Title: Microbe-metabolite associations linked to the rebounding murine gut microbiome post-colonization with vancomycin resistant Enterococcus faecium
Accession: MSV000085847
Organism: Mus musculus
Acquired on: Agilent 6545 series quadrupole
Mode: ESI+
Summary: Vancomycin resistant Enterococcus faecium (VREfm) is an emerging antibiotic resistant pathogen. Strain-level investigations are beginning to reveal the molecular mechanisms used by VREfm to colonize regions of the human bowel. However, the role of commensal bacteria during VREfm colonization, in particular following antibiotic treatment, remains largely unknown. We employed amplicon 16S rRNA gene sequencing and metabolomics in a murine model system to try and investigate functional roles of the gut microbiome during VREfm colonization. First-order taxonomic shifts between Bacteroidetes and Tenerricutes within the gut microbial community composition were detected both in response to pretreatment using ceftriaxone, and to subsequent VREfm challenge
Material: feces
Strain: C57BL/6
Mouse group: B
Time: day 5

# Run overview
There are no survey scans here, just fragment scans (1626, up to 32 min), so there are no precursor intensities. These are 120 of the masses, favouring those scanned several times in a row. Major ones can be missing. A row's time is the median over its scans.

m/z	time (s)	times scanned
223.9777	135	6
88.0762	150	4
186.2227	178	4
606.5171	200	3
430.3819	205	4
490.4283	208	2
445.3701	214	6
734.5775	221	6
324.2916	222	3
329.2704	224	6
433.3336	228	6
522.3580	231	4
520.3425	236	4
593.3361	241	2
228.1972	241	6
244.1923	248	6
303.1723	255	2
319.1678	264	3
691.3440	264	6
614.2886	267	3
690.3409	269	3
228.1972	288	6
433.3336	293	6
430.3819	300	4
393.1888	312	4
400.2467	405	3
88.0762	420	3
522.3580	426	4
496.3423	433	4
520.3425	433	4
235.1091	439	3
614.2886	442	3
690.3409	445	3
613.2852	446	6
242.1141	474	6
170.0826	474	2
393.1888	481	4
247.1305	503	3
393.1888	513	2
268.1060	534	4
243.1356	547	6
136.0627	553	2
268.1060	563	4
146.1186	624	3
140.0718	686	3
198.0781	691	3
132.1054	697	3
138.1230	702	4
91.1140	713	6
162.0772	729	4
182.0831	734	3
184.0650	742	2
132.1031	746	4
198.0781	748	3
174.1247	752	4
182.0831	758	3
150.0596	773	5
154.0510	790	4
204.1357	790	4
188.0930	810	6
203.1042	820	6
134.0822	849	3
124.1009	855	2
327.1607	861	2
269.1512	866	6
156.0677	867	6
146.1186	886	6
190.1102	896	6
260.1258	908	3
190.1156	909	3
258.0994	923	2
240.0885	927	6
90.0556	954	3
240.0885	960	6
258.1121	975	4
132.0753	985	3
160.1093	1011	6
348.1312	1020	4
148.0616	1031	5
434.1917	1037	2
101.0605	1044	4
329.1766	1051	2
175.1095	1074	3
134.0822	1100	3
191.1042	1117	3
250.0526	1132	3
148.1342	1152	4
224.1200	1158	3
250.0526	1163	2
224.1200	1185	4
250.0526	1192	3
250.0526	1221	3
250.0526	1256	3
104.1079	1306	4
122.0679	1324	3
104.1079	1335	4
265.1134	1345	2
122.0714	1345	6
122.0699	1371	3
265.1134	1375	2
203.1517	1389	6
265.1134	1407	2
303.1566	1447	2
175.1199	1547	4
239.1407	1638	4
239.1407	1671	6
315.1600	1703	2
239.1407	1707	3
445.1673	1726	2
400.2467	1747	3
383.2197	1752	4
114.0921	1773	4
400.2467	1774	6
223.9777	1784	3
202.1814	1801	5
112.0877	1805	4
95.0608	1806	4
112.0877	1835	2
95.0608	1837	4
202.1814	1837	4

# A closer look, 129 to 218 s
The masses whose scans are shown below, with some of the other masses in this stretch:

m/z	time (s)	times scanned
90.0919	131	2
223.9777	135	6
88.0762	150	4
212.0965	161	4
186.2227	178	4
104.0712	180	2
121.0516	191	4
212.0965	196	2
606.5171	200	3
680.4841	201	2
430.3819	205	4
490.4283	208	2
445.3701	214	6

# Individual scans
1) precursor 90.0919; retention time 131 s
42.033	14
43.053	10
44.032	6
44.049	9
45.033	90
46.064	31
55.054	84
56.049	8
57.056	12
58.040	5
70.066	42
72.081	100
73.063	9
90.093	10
[M+H]+ of C4H11NO; best candidate, uncertain: Dimethylethanolamine, CN(C)CCO.
Ranked candidates for C4H11NO [M+H]+:
  Dimethylethanolamine, CN(C)CCO, p=0.57
  3-aminobutan-2-ol, CC(N)C(C)O, p=0.15
  none of these, p=0.28
Assigned peaks:
  72.081 C4H10N+
  56.049 C3H6N+
  55.054 C4H7+
  46.064 C2H8N+
  45.033 C2H5O+
  44.049 C2H6N+
  42.033 C2H4N+

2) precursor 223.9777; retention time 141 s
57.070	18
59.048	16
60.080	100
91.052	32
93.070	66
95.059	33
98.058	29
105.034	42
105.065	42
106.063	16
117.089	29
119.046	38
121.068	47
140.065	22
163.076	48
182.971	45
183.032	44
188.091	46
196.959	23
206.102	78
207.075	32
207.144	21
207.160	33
No annotation.

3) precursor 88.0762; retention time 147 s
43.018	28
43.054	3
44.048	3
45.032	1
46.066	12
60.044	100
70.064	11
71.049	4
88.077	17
[M+H]+ of C4H9NO; best candidate, uncertain: N-ethylacetamide, CCNC(C)=O.
Ranked candidates for C4H9NO [M+H]+:
  N-ethylacetamide, CCNC(C)=O, p=0.62
  none of these, p=0.38
Assigned peaks:
  70.064 C4H8N+
  60.044 C2H6NO+
  46.066 C2H8N+
  43.018 C2H3O+

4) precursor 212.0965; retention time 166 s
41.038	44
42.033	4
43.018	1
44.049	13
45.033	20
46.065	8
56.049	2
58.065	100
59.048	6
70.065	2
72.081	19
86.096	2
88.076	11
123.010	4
[M]+ of C7H18NO4S, probably C[N+](C)(CCO)CCCS(=O)(=O)[O-]. Likely class: Organic sulfonic acids and derivatives.
Ranked candidates for C7H17NO4S [M]+:
  C[N+](C)(CCO)CCCS(=O)(=O)[O-], p=0.81
  none of these, p=0.19
Assigned peaks:
  88.076 C4H10NO+
  72.081 C4H10N+
  59.048 C3H7O+
  58.065 C3H8N+ dimethyliminium
  46.065 C2H8N+
  45.033 C2H5O+
  44.049 C2H6N+
  42.033 C2H4N+
  41.038 C3H5+

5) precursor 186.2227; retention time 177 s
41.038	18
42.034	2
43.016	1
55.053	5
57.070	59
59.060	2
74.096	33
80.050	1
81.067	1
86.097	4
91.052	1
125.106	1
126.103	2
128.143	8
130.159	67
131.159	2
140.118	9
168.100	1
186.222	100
Ion formula C12H28N+; adduct and structure open.
Assigned peaks:
  186.222 C12H28N+ precursor
  130.159 C8H20N+
  128.143 C8H18N+
  86.097 C5H12N+
  74.096 C4H12N+
  57.070 C4H9+
  55.053 C4H7+
  41.038 C3H5+

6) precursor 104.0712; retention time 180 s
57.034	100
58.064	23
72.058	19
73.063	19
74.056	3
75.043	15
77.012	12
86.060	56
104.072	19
[M+H]+ of C4H9NO2; best candidate, uncertain: 3-aminoisobutanoic acid, CC(CN)C(=O)O.
Ranked candidates for C4H9NO2 [M+H]+:
  3-aminoisobutanoic acid, CC(CN)C(=O)O, p=0.59
  none of these, p=0.41
Assigned peaks:
  86.060 C4H8NO+
  75.043 C3H7O2+
  58.064 C3H8N+
  57.034 C3H5O+

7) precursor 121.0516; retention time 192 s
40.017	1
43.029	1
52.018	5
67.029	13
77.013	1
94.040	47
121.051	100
[M+H]+ of Purine (C5H4N4); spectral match. c1ncc2nc[nH]c2n1.
Assigned peaks:
  121.051 C5H5N4+ precursor
  94.040 C4H4N3+
  77.013 C4HN2+
  67.029 C3H3N2+
  52.018 C3H2N+
  40.017 C2H2N+

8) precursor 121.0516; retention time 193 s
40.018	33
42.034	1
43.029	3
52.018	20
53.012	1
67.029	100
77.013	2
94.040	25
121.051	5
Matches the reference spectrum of Purine. Formula C5H4N4, ion [M+H]+, structure c1ncc2nc[nH]c2n1. No standard was run, so an isomer is possible.
Assigned peaks:
  121.051 C5H5N4+ precursor
  94.040 C4H4N3+
  67.029 C3H3N2+
  52.018 C3H2N+
  40.018 C2H2N+

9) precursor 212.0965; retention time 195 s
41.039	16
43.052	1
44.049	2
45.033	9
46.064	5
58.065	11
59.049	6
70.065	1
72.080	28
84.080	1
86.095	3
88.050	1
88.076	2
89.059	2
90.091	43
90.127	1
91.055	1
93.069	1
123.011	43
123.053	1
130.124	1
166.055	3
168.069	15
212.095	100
Ion formula C7H18NO4S+; adduct and structure open. Likely class: Organic sulfonic acids and derivatives.
Assigned peaks:
  212.095 C7H18NO4S+ precursor
  168.069 C5H14NO3S+
  123.011 C3H7O3S+
  90.091 C4H12NO+
  88.076 C4H10NO+
  72.080 C4H10N+
  59.049 C3H7O+
  58.065 C3H8N+
  46.064 C2H8N+
  45.033 C2H5O+
  41.039 C3H5+

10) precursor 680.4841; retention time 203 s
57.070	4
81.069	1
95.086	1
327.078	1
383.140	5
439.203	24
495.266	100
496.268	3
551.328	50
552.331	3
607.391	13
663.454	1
[M+NH4]+ of C42H63O4P, probably Tris(2,4-di-tert-butylphenyl)phosphate, CC(C)(C)c1ccc(OP(=O)(Oc2ccc(C(C)(C)C)cc2C(C)(C)C)Oc2ccc(C(C)(C)C)cc2C(C)(C)C)c(C(C)(C)C)c1. Likely class: Organic phosphoric acids and derivatives.
Ranked candidates for C42H63O4P [M+NH4]+:
  Tris(2,4-di-tert-butylphenyl)phosphate, CC(C)(C)c1ccc(OP(=O)(Oc2ccc(C(C)(C)C)cc2C(C)(C)C)Oc2ccc(C(C)(C)C)cc2C(C)(C)C)c(C(C)(C)C)c1, p=0.84
  none of these, p=0.16
Assigned peaks:
  607.391 C38H56O4P+
  551.328 C34H48O4P+
  495.266 C30H40O4P+
  439.203 C26H32O4P+
  383.140 C22H24O4P+
  57.070 C4H9+ (*C(C)(C)C)

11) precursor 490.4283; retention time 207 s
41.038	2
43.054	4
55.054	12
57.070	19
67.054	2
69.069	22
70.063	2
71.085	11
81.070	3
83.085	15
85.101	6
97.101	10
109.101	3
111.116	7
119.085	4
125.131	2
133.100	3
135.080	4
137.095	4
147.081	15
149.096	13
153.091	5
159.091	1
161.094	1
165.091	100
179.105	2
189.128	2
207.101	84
[M+NH4]+, C31H52O3, CC(=O)Oc1c(C)c(C)c2c(c1C)CCC(C)(CCCC(C)CCCC(C)CCCC(C)C)O2, alpha-TOCHOPHERYL ACETATE [level 2] Chain, branch and double-bond positions are not determined.
Assigned peaks:
  207.101 C12H15O3+
  189.128 C13H17O+
  165.091 C10H13O2+
  153.091 C9H13O2+
  149.096 C10H13O+
  147.081 C10H11O+
  137.095 C9H13O+
  135.080 C9H11O+
  119.085 C9H11+
  111.116 C8H15+
  97.101 C7H13+
  85.101 C6H13+
  83.085 C6H11+
  81.070 C6H9+
  71.085 C5H11+
  69.069 C5H9+
  57.070 C4H9+
  55.054 C4H7+

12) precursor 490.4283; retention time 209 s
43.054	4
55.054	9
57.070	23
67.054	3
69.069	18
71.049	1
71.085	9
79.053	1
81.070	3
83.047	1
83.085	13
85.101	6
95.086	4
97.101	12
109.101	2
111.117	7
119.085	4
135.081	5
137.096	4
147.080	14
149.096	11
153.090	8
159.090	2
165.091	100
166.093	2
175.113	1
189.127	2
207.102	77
Neutral formula C31H52O3 ([M+NH4]+); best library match alpha-TOCHOPHERYL ACETATE, SMILES CC(=O)Oc1c(C)c(C)c2c(c1C)CCC(C)(CCCC(C)CCCC(C)CCCC(C)C)O2. Chain, branch and double-bond positions are not determined.
Assigned peaks:
  207.102 C12H15O3+
  189.127 C13H17O+
  165.091 C10H13O2+
  153.090 C9H13O2+
  149.096 C10H13O+
  147.080 C10H11O+
  137.096 C9H13O+
  135.081 C9H11O+
  119.085 C9H11+
  111.117 C8H15+
  97.101 C7H13+
  85.101 C6H13+
  83.085 C6H11+
  81.070 C6H9+
  71.085 C5H11+
  69.069 C5H9+
  57.070 C4H9+
  55.054 C4H7+

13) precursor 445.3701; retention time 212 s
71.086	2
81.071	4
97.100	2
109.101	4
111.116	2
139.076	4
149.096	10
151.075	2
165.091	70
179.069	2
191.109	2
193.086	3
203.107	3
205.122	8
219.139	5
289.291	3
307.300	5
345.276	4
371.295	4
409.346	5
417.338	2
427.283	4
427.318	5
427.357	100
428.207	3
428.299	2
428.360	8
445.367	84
Ion formula C29H49O3+; adduct and structure open.
Ranked candidates for C29H48O3 [M+H]+:
  Cc1c(C)c2c(c(C)c1O)CCC(C)(CCCC(C)CCCC(C)CCCC(C)C=O)O2 (in silico), p=0.09
  CC(C)=CCCC(C)CCCC(C)CCCC(C)(O)CCC1=C(C)C(=O)C(C)=C(C)C1=O, p=0.03
  none of these, p=0.88
Assigned peaks:
  445.367 C29H49O3+ precursor
  427.357 C29H47O2+
  409.346 C29H45O+
  307.300 C21H39O+
  205.122 C13H17O2+
  165.091 C10H13O2+
  149.096 C10H13O+
  139.076 C8H11O2+
  109.101 C8H13+

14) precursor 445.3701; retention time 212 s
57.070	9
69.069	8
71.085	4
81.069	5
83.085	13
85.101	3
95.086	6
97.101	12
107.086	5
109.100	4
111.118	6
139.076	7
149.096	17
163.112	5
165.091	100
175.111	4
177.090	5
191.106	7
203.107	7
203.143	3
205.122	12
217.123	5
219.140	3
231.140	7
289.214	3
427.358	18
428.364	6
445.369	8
Ion formula C29H49O3+; adduct and structure open.
Assigned peaks:
  445.369 C29H49O3+ precursor
  427.358 C29H47O2+
  217.123 C14H17O2+
  205.122 C13H17O2+
  203.107 C13H15O2+
  191.106 C12H15O2+
  177.090 C11H13O2+
  165.091 C10H13O2+
  163.112 C11H15O+
  149.096 C10H13O+
  139.076 C8H11O2+
  107.086 C8H11+
  97.101 C7H13+
  95.086 C7H11+
  83.085 C6H11+
  81.069 C6H9+
  71.085 C5H11+
  69.069 C5H9+
  57.070 C4H9+

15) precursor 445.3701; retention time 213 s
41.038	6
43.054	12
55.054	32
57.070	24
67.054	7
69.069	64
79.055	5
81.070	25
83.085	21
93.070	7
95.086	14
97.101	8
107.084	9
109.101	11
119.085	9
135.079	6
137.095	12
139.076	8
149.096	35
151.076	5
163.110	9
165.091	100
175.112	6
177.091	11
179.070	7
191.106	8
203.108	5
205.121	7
Ion formula C29H49O3+; adduct and structure open.
Assigned peaks:
  205.121 C13H17O2+
  191.106 C12H15O2+
  179.070 C10H11O3+
  177.091 C11H13O2+
  175.112 C12H15O+
  165.091 C10H13O2+
  151.076 C9H11O2+
  149.096 C10H13O+
  139.076 C8H11O2+
  137.095 C9H13O+
  135.079 C9H11O+
  119.085 C9H11+
  109.101 C8H13+
  97.101 C7H13+
  95.086 C7H11+
  93.070 C7H9+
  83.085 C6H11+
  81.070 C6H9+
  79.055 C6H7+
  69.069 C5H9+
  67.054 C5H7+
  57.070 C4H9+
  55.054 C4H7+
  43.054 C3H7+
  41.038 C3H5+

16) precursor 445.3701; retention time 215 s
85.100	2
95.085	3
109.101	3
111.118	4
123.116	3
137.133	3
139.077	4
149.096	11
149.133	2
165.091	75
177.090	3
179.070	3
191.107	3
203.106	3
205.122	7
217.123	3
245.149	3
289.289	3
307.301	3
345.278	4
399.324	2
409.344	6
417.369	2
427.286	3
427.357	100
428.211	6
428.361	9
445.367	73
Ion formula C29H49O3+; adduct and structure open.
Ranked candidates for C29H48O3 [M+H]+:
  Cc1c(C)c2c(c(C)c1O)CCC(C)(CCCC(C)CCCC(C)CCCC(C)C=O)O2 (in silico), p=0.09
  CC(C)=CCCC(C)CCCC(C)CCCC(C)(O)CCC1=C(C)C(=O)C(C)=C(C)C1=O, p=0.03
  none of these, p=0.88
Assigned peaks:
  445.367 C29H49O3+ precursor
  427.357 C29H47O2+
  205.122 C13H17O2+
  165.091 C10H13O2+
  149.096 C10H13O+
  111.118 C8H15+

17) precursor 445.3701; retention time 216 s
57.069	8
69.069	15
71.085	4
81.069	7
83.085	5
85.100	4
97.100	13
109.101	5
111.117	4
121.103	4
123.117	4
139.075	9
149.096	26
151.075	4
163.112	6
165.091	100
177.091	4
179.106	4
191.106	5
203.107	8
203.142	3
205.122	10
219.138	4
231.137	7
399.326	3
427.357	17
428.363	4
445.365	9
Ion formula C29H49O3+; adduct and structure open. Likely class: Prenol lipids.
Assigned peaks:
  445.365 C29H49O3+ precursor
  427.357 C29H47O2+
  231.137 C15H19O2+
  219.138 C14H19O2+
  205.122 C13H17O2+
  203.107 C13H15O2+
  191.106 C12H15O2+
  165.091 C10H13O2+
  163.112 C11H15O+
  149.096 C10H13O+
  139.075 C8H11O2+
  109.101 C8H13+
  83.085 C6H11+
  81.069 C6H9+
  69.069 C5H9+
  57.069 C4H9+

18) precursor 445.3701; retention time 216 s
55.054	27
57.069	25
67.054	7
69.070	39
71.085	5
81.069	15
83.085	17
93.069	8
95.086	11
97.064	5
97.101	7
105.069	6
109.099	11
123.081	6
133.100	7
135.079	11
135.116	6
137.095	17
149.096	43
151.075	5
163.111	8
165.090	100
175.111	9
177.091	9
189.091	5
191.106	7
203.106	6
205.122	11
Level 3: related to the [M+H]+ ion of alpha-TOCHOPHERYL ACETATE, CC(=O)Oc1c(C)c(C)c2c(c1C)CCC(C)(CCCC(C)CCCC(C)CCCC(C)C)O2, with -C2H4 (-28.0313 Da). Formula C29H48O3, [M+H]+. The scaffold is a hypothesis.
Assigned peaks:
  165.090 C10H13O2+
  149.096 C10H13O+
  137.095 C9H13O+
  135.079 C9H11O+
  133.100 C10H13+
  123.081 C8H11O+
  105.069 C8H9+
  97.101 C7H13+
  95.086 C7H11+
  93.069 C7H9+
  83.085 C6H11+
  81.069 C6H9+
  71.085 C5H11+
  69.070 C5H9+
  67.054 C5H7+
  57.069 C4H9+
  55.054 C4H7+

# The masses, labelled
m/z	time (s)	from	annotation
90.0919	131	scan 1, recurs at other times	tentatively Dimethylethanolamine, C4H11NO [M+H]+ (perhaps background, or a peak's tail)
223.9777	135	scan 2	unlabelled
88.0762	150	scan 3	tentatively N-ethylacetamide, C4H9NO [M+H]+
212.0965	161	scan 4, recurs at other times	likely C[N+](C)(CCO)CCCS(=O)(=O)[O-], C7H18NO4S [M]+, usually a lab contaminant (perhaps background, or a peak's tail)
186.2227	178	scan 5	C12H28N+
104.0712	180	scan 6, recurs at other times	tentatively 3-aminoisobutanoic acid, C4H9NO2 [M+H]+ (perhaps background, or a peak's tail)
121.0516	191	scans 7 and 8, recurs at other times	putatively Purine, C5H4N4 [M+H]+ (perhaps background, or a peak's tail)
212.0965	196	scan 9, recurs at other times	C7H18NO4S+ (perhaps background, or a peak's tail)
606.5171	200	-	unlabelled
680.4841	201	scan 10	likely Tris(2,4-di-tert-butylphenyl)phosphate, C42H63O4P [M+NH4]+, usually a lab contaminant
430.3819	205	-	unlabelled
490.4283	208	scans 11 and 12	putatively alpha-TOCHOPHERYL ACETATE or an isomer, C31H52O3 [M+NH4]+
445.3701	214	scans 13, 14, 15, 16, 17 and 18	probably C29H48O3 [M+H]+